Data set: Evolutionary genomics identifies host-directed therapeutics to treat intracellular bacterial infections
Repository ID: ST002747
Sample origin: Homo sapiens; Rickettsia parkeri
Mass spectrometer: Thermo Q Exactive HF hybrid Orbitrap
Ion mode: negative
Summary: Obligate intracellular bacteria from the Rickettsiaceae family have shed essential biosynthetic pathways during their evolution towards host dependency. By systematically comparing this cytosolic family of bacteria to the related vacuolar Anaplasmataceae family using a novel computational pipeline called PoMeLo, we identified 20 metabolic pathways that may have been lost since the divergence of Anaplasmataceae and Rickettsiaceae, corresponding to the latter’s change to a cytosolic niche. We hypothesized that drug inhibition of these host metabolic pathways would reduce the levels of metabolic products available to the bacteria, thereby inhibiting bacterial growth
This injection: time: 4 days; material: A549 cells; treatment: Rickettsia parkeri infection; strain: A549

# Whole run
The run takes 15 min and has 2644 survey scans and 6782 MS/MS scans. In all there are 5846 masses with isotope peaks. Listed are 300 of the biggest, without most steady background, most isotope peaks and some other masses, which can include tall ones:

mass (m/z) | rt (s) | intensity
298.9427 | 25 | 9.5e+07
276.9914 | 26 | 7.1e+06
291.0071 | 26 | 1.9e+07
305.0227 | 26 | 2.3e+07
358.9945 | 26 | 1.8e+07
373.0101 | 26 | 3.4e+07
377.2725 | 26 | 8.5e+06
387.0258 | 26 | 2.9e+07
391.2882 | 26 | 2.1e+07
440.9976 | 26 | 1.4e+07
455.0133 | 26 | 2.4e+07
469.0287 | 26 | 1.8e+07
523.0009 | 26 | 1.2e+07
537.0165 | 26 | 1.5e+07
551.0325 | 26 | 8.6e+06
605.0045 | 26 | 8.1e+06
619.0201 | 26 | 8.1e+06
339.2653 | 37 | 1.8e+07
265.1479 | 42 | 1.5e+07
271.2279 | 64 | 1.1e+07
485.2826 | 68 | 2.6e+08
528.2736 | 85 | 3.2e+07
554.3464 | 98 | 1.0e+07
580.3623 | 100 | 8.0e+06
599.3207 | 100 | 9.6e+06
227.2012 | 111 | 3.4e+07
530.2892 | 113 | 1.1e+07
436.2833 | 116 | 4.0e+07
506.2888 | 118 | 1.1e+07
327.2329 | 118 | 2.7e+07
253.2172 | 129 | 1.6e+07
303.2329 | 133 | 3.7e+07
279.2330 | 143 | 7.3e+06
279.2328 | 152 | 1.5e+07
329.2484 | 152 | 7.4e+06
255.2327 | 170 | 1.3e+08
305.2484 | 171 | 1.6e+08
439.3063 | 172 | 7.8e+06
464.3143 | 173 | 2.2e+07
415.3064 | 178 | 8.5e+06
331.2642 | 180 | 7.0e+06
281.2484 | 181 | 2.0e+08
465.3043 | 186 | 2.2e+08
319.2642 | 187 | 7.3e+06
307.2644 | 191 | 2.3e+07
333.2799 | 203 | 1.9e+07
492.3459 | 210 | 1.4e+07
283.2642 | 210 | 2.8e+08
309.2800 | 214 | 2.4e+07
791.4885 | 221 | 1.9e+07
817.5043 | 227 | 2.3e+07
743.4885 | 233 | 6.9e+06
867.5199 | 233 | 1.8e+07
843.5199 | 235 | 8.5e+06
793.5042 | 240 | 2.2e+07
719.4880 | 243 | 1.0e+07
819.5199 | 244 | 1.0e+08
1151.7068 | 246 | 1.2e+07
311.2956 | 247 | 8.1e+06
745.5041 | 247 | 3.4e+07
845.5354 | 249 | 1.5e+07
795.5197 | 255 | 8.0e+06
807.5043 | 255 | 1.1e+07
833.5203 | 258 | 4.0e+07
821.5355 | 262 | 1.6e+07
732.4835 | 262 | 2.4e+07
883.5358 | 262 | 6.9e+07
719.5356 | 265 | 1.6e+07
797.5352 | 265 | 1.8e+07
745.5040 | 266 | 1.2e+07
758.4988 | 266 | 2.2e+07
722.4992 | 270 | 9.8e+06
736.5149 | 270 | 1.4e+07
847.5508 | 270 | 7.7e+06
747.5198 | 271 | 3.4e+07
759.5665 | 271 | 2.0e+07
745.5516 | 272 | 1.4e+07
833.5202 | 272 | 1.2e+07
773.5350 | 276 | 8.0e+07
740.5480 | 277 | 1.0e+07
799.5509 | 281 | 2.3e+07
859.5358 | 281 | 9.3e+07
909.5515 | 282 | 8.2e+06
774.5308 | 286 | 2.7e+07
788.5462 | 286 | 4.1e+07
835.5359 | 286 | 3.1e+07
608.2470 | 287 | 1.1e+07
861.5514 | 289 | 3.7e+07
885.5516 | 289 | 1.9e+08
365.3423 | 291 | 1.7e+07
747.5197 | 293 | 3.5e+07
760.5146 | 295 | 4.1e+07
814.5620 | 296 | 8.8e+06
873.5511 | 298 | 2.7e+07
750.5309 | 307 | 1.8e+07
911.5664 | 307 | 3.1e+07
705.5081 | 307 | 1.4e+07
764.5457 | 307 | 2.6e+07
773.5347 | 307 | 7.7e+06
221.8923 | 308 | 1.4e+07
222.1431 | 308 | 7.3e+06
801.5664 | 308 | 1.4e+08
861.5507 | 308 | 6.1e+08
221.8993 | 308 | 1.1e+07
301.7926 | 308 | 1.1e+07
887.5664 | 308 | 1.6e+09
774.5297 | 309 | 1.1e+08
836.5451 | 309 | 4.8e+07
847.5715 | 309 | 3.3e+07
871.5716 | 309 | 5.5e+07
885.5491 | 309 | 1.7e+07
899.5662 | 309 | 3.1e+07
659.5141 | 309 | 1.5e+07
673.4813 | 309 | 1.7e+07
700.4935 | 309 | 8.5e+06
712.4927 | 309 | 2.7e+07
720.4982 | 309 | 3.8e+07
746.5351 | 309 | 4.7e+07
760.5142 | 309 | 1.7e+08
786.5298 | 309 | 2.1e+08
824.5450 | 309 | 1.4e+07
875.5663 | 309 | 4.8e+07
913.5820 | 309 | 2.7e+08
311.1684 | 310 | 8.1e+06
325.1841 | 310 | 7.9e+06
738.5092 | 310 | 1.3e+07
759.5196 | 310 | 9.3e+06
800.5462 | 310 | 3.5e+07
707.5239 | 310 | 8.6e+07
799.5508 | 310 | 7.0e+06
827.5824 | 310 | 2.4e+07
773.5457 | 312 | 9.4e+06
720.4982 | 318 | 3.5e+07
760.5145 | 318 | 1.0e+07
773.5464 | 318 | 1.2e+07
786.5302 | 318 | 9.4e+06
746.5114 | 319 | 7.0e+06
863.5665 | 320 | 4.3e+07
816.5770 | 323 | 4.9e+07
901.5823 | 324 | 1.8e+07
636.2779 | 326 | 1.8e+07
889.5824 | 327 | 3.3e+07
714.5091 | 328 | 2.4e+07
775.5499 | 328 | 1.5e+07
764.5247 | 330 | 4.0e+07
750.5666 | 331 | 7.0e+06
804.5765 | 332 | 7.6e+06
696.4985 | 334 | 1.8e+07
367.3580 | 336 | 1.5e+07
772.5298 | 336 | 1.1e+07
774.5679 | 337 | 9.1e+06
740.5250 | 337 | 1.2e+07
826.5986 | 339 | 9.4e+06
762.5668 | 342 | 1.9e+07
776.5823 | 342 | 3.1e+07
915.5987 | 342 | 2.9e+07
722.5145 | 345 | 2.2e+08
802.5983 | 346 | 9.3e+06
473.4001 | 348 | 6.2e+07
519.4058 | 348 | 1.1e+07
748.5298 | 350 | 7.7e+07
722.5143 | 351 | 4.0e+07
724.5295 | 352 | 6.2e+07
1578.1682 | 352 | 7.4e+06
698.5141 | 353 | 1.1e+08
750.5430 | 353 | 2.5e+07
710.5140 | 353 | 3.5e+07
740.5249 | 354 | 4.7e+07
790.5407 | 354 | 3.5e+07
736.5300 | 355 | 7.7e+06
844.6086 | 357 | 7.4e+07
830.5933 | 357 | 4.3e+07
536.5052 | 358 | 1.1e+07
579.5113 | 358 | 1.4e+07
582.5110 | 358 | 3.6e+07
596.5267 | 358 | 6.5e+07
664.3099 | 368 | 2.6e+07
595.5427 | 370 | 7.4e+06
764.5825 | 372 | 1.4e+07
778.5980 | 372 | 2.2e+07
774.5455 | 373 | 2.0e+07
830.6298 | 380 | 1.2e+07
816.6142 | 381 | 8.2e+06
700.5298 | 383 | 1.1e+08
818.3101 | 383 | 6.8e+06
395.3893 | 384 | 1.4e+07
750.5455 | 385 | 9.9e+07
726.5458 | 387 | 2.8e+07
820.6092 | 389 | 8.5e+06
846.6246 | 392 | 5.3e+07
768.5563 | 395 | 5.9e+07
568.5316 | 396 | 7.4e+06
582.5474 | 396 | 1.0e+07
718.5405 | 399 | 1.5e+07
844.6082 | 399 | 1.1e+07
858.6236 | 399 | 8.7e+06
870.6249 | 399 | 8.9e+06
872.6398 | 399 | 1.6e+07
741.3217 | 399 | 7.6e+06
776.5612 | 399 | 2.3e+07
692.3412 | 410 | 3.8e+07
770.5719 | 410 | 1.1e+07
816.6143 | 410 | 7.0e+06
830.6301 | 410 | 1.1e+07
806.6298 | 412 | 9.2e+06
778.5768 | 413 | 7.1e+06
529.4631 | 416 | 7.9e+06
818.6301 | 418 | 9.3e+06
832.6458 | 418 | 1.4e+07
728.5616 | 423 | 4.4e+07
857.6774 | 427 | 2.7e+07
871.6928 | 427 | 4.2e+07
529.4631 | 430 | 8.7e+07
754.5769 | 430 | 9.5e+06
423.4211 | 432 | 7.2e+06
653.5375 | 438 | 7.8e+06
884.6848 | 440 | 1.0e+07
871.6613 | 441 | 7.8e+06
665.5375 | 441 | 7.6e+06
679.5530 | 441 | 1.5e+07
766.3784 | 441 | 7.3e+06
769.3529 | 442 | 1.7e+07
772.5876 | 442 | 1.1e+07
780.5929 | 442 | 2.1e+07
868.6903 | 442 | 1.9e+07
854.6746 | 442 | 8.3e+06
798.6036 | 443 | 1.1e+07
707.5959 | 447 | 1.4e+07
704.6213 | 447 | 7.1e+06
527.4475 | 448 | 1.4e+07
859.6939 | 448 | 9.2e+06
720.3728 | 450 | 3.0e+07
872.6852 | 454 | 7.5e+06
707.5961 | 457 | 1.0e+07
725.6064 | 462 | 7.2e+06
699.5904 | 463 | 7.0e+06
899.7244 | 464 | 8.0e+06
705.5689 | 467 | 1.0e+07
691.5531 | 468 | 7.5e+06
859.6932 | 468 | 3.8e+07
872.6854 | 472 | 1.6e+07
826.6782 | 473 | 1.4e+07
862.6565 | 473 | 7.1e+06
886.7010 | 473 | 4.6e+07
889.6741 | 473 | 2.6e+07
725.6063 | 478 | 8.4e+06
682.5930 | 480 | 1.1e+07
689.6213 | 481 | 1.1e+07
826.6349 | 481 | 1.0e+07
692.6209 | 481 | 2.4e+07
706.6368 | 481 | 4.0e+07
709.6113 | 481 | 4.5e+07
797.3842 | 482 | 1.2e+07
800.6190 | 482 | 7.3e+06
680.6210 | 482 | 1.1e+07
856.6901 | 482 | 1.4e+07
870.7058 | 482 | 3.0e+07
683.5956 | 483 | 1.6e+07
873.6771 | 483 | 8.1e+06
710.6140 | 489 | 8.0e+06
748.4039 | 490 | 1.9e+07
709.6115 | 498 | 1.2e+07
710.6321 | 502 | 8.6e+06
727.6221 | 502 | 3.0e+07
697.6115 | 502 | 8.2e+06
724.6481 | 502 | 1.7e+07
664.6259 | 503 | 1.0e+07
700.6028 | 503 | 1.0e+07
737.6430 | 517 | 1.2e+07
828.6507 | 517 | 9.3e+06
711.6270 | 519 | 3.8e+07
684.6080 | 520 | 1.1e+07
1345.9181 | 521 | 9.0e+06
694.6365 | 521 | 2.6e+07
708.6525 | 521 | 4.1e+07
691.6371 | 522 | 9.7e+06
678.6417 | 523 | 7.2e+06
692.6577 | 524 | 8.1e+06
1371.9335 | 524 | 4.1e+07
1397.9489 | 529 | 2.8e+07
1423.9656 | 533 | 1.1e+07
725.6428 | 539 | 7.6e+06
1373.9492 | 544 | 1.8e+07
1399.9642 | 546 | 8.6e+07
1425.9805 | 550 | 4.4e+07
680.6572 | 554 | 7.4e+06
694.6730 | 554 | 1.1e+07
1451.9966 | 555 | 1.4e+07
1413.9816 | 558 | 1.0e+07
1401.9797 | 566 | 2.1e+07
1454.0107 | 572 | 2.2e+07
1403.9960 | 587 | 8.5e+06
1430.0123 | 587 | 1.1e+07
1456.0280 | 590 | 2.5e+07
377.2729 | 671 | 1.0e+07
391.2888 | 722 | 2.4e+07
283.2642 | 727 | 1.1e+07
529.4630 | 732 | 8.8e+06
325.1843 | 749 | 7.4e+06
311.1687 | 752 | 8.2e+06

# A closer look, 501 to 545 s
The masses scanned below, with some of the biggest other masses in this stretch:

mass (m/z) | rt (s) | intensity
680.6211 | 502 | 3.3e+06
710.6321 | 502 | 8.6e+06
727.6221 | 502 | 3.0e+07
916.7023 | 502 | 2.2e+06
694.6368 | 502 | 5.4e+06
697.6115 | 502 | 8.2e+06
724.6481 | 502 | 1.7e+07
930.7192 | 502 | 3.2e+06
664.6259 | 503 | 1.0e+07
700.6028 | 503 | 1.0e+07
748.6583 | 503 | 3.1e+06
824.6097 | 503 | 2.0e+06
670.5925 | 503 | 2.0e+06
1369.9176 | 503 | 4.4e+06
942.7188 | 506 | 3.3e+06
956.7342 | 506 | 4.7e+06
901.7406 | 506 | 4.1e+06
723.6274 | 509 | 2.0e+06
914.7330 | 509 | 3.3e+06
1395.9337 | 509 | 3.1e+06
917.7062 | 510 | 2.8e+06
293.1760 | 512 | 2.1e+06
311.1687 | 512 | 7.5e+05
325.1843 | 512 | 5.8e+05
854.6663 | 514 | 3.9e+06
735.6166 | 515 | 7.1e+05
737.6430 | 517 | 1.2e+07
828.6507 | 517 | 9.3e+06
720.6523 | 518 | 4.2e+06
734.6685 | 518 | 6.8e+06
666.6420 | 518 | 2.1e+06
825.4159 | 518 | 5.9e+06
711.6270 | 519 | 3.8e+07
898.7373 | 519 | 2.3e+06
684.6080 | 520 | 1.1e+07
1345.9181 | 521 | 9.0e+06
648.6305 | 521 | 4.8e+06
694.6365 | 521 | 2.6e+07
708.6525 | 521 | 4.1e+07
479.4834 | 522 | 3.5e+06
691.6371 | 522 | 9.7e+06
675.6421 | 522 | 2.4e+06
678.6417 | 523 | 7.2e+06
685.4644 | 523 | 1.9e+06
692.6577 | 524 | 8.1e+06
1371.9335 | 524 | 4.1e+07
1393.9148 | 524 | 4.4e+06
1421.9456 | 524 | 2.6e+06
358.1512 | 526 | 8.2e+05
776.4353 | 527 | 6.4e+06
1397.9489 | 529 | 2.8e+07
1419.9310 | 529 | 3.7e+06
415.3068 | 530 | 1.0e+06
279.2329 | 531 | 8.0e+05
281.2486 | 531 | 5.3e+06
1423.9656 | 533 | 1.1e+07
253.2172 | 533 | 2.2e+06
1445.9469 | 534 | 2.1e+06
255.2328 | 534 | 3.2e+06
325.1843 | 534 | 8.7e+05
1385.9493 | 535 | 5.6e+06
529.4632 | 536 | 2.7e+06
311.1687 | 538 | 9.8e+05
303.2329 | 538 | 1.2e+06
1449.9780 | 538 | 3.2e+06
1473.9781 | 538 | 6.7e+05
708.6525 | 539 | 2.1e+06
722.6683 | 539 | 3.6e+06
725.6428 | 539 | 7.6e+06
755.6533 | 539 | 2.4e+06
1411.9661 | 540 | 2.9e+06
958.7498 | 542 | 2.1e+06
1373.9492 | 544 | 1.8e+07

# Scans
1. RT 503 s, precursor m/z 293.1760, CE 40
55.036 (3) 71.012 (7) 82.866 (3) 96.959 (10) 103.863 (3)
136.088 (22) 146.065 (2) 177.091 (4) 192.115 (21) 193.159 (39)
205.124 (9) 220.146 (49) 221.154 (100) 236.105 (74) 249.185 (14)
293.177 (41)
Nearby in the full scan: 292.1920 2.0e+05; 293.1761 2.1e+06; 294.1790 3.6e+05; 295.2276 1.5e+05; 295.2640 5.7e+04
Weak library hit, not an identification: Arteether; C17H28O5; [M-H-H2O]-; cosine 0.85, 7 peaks. Candidate ion formulas, none certain: C17H25O4-, score 0.92. Assuming C17H25O4-: assigned product ions: 249.185 C16H25O2-, 221.154 C14H21O2-, 205.124 C13H17O2-, 193.159 C13H21O-, 177.091 C11H13O2-. Losses from the precursor: CO2 to 249.185.

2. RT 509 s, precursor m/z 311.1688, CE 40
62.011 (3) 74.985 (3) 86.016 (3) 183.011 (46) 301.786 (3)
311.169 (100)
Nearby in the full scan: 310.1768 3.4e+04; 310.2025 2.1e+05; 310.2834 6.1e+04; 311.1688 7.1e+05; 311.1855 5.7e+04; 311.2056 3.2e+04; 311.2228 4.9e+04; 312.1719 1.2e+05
Tentative composition C17H27O3S-.
Annotated peaks:
  m/z 311.169 C17H27O3S- (precursor)
  m/z 183.011 C8H7O3S-
Possible structures for C17H28O3S [M-H]- (probability):
  4-undecan-3-ylbenzenesulfonic acid, CCCCCCCCC(CC)c1ccc(S(=O)(=O)O)cc1 0.24
  C11-LAS, CCCCCCC(CCCC)c1ccc(S(=O)(=O)O)cc1 0.06
  none of these 0.70

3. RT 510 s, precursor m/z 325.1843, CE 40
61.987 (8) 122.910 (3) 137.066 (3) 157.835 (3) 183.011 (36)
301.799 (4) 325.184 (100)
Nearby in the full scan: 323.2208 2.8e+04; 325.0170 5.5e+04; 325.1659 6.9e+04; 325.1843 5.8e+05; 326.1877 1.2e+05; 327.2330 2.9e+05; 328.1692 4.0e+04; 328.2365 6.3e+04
Composition C18H29O3S-; not identified further. Likely class: Benzene and substituted derivatives.
Annotated peaks:
  m/z 325.184 C18H29O3S- (precursor)
  m/z 183.011 C8H7O3S-

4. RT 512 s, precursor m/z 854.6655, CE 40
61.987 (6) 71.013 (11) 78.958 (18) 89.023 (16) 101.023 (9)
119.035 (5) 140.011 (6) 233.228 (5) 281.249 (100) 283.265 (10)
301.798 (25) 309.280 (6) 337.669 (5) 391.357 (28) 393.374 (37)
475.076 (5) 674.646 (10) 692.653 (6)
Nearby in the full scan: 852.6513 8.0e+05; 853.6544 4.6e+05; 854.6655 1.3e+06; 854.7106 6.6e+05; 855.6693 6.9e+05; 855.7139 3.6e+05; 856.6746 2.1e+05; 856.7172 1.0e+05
[M-H]- of PE 18:1_26:1, C49H94NO8P (rule-based lipid annotation). Double-bond positions are not determined.
Annotated peaks:
  m/z 692.653 C44H86NO4-
  m/z 674.646 C44H84NO3-
  m/z 393.374 C26H49O2-
  m/z 391.357 C26H47O2-
  m/z 309.280 C20H37O2-
  m/z 281.249 C18H33O2-
  m/z 140.011 C2H7NO4P-
  m/z 119.035 C4H7O4-
  m/z 101.023 C4H5O3-
  m/z 89.023 C3H5O3-

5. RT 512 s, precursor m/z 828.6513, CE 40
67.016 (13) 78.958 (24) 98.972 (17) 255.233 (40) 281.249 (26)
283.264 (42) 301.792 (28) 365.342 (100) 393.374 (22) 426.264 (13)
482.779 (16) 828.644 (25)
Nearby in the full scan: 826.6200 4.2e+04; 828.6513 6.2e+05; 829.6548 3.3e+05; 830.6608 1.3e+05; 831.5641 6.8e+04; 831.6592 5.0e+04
Ion C47H91NO8P-, likely [M-H]- of C47H92NO8P; structure open.
Annotated peaks:
  m/z 828.644 C47H91NO8P- (precursor)
  m/z 426.264 C26H36NO4-
  m/z 393.374 C26H49O2-
  m/z 365.342 C24H45O2-
  m/z 283.264 C18H35O2-
  m/z 281.249 C18H33O2-
  m/z 255.233 C16H31O2-

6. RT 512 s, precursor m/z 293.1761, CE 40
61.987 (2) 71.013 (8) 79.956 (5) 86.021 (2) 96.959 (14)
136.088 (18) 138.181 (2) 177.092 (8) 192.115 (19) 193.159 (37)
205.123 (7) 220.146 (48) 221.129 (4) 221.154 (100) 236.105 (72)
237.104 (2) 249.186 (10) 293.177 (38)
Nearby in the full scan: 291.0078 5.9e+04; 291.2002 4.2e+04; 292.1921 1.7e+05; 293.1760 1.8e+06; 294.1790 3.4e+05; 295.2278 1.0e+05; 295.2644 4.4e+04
Formula only (level 4): ion C17H25O4-; adduct uncertain.
Annotated peaks:
  m/z 293.177 C17H25O4- (precursor)
  m/z 249.186 C16H25O2-
  m/z 236.105 C13H16O4-•
  m/z 221.154 C14H21O2-
  m/z 220.146 C14H20O2-•
  m/z 205.123 C13H17O2-
  m/z 193.159 C13H21O-
  m/z 192.115 C12H16O2-•
  m/z 177.092 C11H13O2-
  m/z 136.088 C9H12O-•
  m/z 71.013 C3H3O2-

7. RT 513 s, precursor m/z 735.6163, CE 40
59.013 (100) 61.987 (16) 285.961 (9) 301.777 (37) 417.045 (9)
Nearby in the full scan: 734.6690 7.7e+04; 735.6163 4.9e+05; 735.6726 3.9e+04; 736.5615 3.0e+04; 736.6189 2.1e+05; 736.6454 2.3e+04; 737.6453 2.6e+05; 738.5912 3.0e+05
Tentative composition C45H83O7-.

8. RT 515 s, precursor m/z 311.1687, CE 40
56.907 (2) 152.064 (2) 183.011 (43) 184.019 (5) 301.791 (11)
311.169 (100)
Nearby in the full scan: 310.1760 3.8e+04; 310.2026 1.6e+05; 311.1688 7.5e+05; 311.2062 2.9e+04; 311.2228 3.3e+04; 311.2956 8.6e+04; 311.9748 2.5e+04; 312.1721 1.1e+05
Ion C17H27O3S-, likely [M-H]- of C17H28O3S; structure open.
Annotated peaks:
  m/z 311.169 C17H27O3S- (precursor)
  m/z 184.019 C8H8O3S-•
  m/z 183.011 C8H7O3S-
Possible structures for C17H28O3S [M-H]- (probability):
  4-undecan-3-ylbenzenesulfonic acid, CCCCCCCCC(CC)c1ccc(S(=O)(=O)O)cc1 0.27
  C11-LAS, CCCCCCC(CCCC)c1ccc(S(=O)(=O)O)cc1 0.10
  4-undecylbenzenesulfonic acid, CCCCCCCCCCCc1ccc(S(=O)(=O)O)cc1 0.07
  none of these 0.56

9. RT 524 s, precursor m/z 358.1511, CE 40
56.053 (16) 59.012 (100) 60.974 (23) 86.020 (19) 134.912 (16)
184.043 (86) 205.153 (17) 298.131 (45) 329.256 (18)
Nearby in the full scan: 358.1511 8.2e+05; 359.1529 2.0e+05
Tentative composition C16H24NO8-. Some main peaks are unassigned, so the spectrum may be mixed.

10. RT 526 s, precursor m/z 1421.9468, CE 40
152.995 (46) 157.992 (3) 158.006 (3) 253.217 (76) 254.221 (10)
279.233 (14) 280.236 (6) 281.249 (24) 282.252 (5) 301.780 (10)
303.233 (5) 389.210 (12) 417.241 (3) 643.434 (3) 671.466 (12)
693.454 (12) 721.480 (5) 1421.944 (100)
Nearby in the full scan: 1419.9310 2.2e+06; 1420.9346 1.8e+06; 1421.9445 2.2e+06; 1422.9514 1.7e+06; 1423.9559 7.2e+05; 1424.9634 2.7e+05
Tentative composition C79H139O17P2-. A better scan would help confirm this.
Annotated peaks:
  m/z 1421.944 C79H139O17P2- (precursor)
  m/z 417.241 C21H38O6P-
  m/z 389.210 C19H34O6P-
  m/z 303.233 C20H31O2-
  m/z 281.249 C18H33O2-
  m/z 279.233 C18H31O2-
  m/z 253.217 C16H29O2-
  m/z 152.995 C3H6O5P-

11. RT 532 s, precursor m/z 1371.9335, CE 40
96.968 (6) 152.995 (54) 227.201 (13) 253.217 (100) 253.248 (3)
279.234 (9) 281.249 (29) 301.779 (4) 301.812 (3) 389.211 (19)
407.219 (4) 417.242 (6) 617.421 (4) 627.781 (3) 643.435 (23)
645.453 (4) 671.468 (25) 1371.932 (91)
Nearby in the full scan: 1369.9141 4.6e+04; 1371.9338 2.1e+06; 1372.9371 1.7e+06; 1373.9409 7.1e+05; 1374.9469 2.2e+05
Tentative composition C75H137O17P2-.
Annotated peaks:
  m/z 1371.932 C75H137O17P2- (precursor)
  m/z 407.219 C19H36O7P-
  m/z 281.249 C18H33O2-
  m/z 253.217 C16H29O2-
  m/z 227.201 C14H27O2-
  m/z 152.995 C3H6O5P-

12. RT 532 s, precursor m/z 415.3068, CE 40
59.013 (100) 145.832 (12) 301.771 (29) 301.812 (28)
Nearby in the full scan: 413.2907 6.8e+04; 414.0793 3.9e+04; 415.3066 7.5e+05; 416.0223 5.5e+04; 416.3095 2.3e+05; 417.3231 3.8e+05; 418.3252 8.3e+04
Tentative composition C23H43O6-. A better scan would help confirm this.

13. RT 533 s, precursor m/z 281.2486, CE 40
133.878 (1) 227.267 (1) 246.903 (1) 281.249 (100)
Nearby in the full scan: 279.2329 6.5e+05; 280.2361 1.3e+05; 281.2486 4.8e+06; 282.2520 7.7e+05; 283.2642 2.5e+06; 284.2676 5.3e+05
Tentative composition C18H33O2-. Possibly formed in the source.

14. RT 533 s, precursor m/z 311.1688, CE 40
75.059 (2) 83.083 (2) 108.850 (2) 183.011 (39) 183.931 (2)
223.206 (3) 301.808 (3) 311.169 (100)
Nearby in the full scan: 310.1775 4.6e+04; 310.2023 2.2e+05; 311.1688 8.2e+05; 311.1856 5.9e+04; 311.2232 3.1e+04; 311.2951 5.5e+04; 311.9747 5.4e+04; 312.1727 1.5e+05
Tentative composition C17H27O3S-.
Annotated peaks:
  m/z 311.169 C17H27O3S- (precursor)
  m/z 223.206 C15H27O-
  m/z 183.011 C8H7O3S-
Possible structures for C17H28O3S [M-H]- (probability):
  4-undecan-3-ylbenzenesulfonic acid, CCCCCCCCC(CC)c1ccc(S(=O)(=O)O)cc1 0.06
  C11-LAS, CCCCCCC(CCCC)c1ccc(S(=O)(=O)O)cc1 0.06
  4-undecan-2-ylbenzenesulfonic acid, CCCCCCCCCC(C)c1ccc(S(=O)(=O)O)cc1 0.06
  4-undecan-4-ylbenzenesulfonic acid, CCCCCCCC(CCC)c1ccc(S(=O)(=O)O)cc1 (in silico) 0.03
  4-undecan-6-ylbenzenesulfonic acid, CCCCCC(CCCCC)c1ccc(S(=O)(=O)O)cc1 0.03
  none of these 0.76

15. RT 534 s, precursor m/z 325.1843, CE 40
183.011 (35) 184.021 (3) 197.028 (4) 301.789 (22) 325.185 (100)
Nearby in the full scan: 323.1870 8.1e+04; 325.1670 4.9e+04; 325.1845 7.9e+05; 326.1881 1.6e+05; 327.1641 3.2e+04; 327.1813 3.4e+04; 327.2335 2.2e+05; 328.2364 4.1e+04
Tentative composition C18H29O3S-.

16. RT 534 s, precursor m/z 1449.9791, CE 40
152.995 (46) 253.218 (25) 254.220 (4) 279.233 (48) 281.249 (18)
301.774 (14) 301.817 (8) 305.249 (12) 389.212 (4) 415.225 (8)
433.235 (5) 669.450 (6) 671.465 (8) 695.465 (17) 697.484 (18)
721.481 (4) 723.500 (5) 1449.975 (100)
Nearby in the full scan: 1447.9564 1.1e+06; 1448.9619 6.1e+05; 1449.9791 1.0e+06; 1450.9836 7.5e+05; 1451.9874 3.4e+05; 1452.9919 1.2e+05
Tentative composition C81H143O17P2-.
Annotated peaks:
  m/z 1449.975 C81H143O17P2- (precursor)
  m/z 433.235 C21H38O7P-
  m/z 415.225 C21H36O6P-
  m/z 389.212 C26H29O3-
  m/z 305.249 C20H33O2-
  m/z 281.249 C18H33O2-
  m/z 279.233 C18H31O2-
  m/z 253.218 C16H29O2-
  m/z 152.995 C3H6O5P-

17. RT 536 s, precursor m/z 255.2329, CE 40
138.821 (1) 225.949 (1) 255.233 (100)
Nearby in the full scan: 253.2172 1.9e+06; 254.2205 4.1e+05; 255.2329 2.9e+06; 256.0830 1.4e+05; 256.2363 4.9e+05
Tentative composition C16H31O2-. A better scan would help confirm this.

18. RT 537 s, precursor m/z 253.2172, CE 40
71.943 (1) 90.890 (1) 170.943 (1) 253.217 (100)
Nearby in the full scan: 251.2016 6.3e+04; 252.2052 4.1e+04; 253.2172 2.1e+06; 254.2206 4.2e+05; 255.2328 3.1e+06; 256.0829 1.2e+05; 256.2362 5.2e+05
Tentative composition C16H29O2-. A better scan would help confirm this.

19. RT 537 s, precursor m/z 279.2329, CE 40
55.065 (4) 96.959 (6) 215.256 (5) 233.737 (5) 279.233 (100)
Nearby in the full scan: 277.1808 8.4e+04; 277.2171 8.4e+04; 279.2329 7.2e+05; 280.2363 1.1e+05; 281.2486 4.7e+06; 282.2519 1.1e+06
Tentative composition C18H31O2-. A better scan would help confirm this.

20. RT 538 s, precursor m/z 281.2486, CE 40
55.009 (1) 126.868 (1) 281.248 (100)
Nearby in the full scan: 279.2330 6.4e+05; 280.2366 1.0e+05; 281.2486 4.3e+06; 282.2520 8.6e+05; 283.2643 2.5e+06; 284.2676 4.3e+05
Tentative composition C18H33O2-. A better scan would help confirm this.

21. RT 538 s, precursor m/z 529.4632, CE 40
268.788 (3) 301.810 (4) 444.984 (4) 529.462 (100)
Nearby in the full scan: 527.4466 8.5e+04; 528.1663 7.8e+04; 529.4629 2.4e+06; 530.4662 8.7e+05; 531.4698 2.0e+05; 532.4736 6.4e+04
Tentative composition C35H61O3-. A better scan would help confirm this.

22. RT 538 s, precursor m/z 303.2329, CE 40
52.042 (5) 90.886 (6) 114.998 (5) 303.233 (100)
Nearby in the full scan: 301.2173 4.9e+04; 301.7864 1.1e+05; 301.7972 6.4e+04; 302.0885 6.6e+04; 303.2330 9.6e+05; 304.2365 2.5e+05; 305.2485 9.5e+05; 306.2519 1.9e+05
Tentative composition C20H31O2-. A better scan would help confirm this.

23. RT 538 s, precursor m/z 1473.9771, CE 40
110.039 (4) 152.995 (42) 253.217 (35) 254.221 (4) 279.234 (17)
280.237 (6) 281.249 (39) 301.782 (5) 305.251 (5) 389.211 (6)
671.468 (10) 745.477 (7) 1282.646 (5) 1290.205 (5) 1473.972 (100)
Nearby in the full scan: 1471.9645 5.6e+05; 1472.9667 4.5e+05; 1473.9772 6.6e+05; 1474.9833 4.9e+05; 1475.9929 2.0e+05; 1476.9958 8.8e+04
Tentative composition C83H143O17P2-.
Annotated peaks:
  m/z 1473.972 C83H143O17P2- (precursor)
  m/z 389.211 C26H29O3-
  m/z 281.249 C18H33O2-
  m/z 253.217 C16H29O2-
  m/z 152.995 C3H6O5P-

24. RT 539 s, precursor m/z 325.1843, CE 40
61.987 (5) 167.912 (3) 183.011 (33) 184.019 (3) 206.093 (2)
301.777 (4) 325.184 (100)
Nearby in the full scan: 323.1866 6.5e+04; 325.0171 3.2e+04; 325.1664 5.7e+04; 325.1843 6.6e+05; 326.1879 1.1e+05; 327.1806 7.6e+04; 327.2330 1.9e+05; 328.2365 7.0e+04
Composition C18H29O3S-; not identified further. Likely class: Benzene and substituted derivatives. A better scan would help confirm this.
Annotated peaks:
  m/z 325.184 C18H29O3S- (precursor)
  m/z 183.011 C8H7O3S-

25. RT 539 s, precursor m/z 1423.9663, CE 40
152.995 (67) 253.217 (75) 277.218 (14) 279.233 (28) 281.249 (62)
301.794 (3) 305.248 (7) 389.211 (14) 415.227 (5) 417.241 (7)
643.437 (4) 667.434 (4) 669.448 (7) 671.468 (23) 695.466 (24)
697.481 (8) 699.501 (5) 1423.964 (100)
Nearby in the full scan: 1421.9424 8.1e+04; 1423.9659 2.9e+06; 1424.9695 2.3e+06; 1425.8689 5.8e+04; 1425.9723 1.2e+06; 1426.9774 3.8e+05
Tentative composition C79H141O17P2-.
Annotated peaks:
  m/z 1423.964 C79H141O17P2- (precursor)
  m/z 417.241 C21H38O6P-
  m/z 415.227 C28H31O3-
  m/z 389.211 C26H29O3-
  m/z 305.248 C20H33O2-
  m/z 281.249 C18H33O2-
  m/z 279.233 C18H31O2-
  m/z 277.218 C18H29O2-
  m/z 253.217 C16H29O2-
  m/z 152.995 C3H6O5P-

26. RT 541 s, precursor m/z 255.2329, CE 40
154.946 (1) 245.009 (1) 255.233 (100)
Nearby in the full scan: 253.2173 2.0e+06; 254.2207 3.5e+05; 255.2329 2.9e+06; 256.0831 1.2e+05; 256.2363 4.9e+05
Tentative composition C16H31O2-. A better scan would help confirm this.

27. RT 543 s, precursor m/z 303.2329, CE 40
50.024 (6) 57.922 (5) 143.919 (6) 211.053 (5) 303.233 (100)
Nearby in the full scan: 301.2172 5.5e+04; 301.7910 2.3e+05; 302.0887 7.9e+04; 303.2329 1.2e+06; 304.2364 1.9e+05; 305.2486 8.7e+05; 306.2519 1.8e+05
Tentative composition C20H31O2-. Possibly formed in the source.

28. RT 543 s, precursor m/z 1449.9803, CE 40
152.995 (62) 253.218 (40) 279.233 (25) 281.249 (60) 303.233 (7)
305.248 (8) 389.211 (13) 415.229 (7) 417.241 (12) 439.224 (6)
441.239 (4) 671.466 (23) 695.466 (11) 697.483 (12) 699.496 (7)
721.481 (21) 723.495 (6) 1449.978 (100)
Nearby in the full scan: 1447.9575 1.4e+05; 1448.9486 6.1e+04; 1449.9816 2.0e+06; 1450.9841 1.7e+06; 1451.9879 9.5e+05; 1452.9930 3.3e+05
Tentative composition C81H143O17P2-.
Annotated peaks:
  m/z 1449.978 C81H143O17P2- (precursor)
  m/z 441.239 C23H38O6P-
  m/z 439.224 C23H36O6P-
  m/z 417.241 C21H38O6P-
  m/z 389.211 C26H29O3-
  m/z 305.248 C20H33O2-
  m/z 303.233 C20H31O2-
  m/z 281.249 C18H33O2-
  m/z 279.233 C18H31O2-
  m/z 253.218 C16H29O2-
  m/z 152.995 C3H6O5P-

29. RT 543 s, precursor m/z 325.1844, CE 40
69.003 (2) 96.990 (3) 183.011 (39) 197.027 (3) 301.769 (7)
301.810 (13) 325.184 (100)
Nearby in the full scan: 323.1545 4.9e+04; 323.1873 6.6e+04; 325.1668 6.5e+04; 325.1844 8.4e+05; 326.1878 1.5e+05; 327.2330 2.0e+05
Tentative composition C18H29O3S-.
Annotated peaks:
  m/z 325.184 C18H29O3S- (precursor)
  m/z 197.027 C9H9O3S-
  m/z 183.011 C8H7O3S-
Possible structures for C18H30O3S [M-H]- (probability):
  4-dodecan-3-ylbenzenesulfonic acid, CCCCCCCCCC(CC)c1ccc(S(=O)(=O)O)cc1 0.15
  4-dodecan-4-ylbenzenesulfonic acid, CCCCCCCCC(CCC)c1ccc(S(=O)(=O)O)cc1 0.05
  Dodecylbenzenesulfonic acid, CCCCCCCCCCCCc1ccc(S(=O)(=O)O)cc1 0.04
  4-dodecan-6-ylbenzenesulfonic acid, CCCCCCC(CCCCC)c1ccc(S(=O)(=O)O)cc1 0.03
  4-dodecan-5-ylbenzenesulfonic acid, CCCCCCCC(CCCC)c1ccc(S(=O)(=O)O)cc1 0.03
  none of these 0.70

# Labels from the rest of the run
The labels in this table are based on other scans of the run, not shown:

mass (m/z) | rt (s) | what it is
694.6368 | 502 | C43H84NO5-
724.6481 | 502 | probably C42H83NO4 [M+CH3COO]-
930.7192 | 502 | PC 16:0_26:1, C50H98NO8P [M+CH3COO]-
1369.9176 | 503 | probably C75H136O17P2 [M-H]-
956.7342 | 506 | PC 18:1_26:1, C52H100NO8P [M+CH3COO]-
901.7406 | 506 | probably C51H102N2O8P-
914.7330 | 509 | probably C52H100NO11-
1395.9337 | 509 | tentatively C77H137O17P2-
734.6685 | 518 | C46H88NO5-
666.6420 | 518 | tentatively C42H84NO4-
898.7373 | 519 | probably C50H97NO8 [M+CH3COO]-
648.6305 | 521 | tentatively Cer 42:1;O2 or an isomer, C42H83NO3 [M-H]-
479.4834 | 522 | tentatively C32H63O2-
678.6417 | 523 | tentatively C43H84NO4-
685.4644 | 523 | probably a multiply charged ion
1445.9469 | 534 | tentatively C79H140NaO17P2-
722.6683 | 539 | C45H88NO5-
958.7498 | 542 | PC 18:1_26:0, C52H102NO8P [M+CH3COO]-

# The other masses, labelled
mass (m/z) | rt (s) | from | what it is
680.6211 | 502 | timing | probably [M+HCOO]- of the molecule that gives 694.6368 (C41H81NO3)
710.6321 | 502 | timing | probably [M+HCOO]- of the molecule that gives 724.6481 (C42H83NO4)
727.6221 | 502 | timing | probably [M+NO3]- of the molecule that gives 724.6481 (C42H83NO4)
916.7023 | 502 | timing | probably [M+HCOO]- of the molecule that gives 930.7192 (PC 16:0_26:1)
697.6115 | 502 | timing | probably [M+NO3]- of the molecule that gives 694.6368 (C41H81NO3)
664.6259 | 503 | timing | probably [M-H]- of the molecule that gives 724.6481 (C42H83NO4)
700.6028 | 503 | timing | probably [M+Cl]- of the molecule that gives 724.6481 (C42H83NO4)
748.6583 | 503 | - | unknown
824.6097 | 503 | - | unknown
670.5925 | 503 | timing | probably [M+Cl]- of the molecule that gives 694.6368 (C41H81NO3)
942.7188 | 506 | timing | probably [M+HCOO]- of the molecule that gives 956.7342 (PC 18:1_26:1)
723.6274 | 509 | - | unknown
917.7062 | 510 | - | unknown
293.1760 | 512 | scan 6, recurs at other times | C17H25O4- (perhaps background, or a peak's tail)
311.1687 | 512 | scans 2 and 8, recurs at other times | probably C17H28O3S [M-H]- (perhaps background, or a peak's tail)
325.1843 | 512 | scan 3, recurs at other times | C18H29O3S- (perhaps background, or a peak's tail)
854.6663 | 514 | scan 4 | PE 18:1_26:1, C49H94NO8P [M-H]-
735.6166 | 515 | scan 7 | tentatively C45H83O7-
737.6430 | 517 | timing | probably [M+NO3]- of the molecule that gives 734.6685 (C44H85NO3)
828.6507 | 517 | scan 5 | probably C47H92NO8P [M-H]-
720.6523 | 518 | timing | probably [M+HCOO]- of the molecule that gives 734.6685 (C44H85NO3)
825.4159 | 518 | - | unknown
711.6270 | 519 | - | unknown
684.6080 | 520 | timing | probably [M+Cl]- of the molecule that gives 648.6305 (tentatively Cer 42:1;O2 or an isomer)
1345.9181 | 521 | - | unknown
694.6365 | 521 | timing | probably [M+HCOO]- of the molecule that gives 648.6305 (tentatively Cer 42:1;O2 or an isomer)
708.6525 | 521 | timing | probably [M+CH3COO]- of the molecule that gives 648.6305 (tentatively Cer 42:1;O2 or an isomer)
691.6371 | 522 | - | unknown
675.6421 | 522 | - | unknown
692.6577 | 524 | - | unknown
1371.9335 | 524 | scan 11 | tentatively C75H137O17P2-
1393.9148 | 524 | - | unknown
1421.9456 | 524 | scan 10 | tentatively C79H139O17P2-
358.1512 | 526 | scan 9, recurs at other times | tentatively C16H24NO8- (the spectrum may be mixed) (perhaps background, or a peak's tail)
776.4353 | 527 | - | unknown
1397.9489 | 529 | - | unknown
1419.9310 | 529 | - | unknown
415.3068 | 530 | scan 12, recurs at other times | tentatively C23H43O6- (perhaps background, or a peak's tail)
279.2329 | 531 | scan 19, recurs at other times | tentatively C18H31O2- (perhaps background, or a peak's tail)
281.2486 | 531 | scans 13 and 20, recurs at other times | tentatively C18H33O2- (perhaps background, or a peak's tail)
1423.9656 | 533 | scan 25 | tentatively C79H141O17P2-
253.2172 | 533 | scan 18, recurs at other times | tentatively C16H29O2- (perhaps background, or a peak's tail)
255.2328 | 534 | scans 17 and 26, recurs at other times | tentatively C16H31O2- (perhaps background, or a peak's tail)
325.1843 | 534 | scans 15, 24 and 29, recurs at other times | tentatively C18H29O3S- (perhaps background, or a peak's tail)
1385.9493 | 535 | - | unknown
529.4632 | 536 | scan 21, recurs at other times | tentatively C35H61O3- (perhaps background, or a peak's tail)
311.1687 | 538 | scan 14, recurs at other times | tentatively C17H27O3S- (perhaps background, or a peak's tail)
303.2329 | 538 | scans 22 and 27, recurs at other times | tentatively C20H31O2- (perhaps background, or a peak's tail)
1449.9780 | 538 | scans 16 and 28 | tentatively C81H143O17P2-
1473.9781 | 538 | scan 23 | tentatively C83H143O17P2-
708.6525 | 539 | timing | probably [M+HCOO]- of the molecule that gives 722.6683 (C43H85NO3)
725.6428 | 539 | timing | probably [M+NO3]- of the molecule that gives 722.6683 (C43H85NO3)
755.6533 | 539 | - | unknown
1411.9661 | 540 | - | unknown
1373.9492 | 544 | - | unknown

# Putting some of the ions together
- At 502 s, 2 masses probably come from one molecule, PC 16:0_26:1 (C50H98NO8P): 930.7192 [M+CH3COO]- and 916.7023 [M+HCOO]-.
- At 502 s, 5 masses probably come from one molecule, C42H83NO4: 724.6481 [M+CH3COO]-, 664.6259 [M-H]-, 710.6321 [M+HCOO]-, 700.6028 [M+Cl]- and 727.6221 [M+NO3]-.
- At 502 s, 4 masses probably come from one molecule, C41H81NO3: 694.6368 [M+CH3COO]-, 680.6211 [M+HCOO]-, 670.5925 [M+Cl]- and 697.6115 [M+NO3]-.
- At 506 s, 2 masses probably come from one molecule, PC 18:1_26:1 (C52H100NO8P): 956.7342 [M+CH3COO]- and 942.7188 [M+HCOO]-.
- At 518 s, 3 masses probably come from one molecule, C44H85NO3: 734.6685 [M+CH3COO]-, 720.6523 [M+HCOO]- and 737.6430 [M+NO3]-.
- At 521 s, 4 masses probably come from one molecule, tentatively Cer 42:1;O2 or an isomer (C42H83NO3): 648.6305 [M-H]-, 694.6365 [M+HCOO]-, 708.6525 [M+CH3COO]- and 684.6080 [M+Cl]-.
- At 539 s, 3 masses probably come from one molecule, C43H85NO3: 722.6683 [M+CH3COO]-, 708.6525 [M+HCOO]- and 725.6428 [M+NO3]-.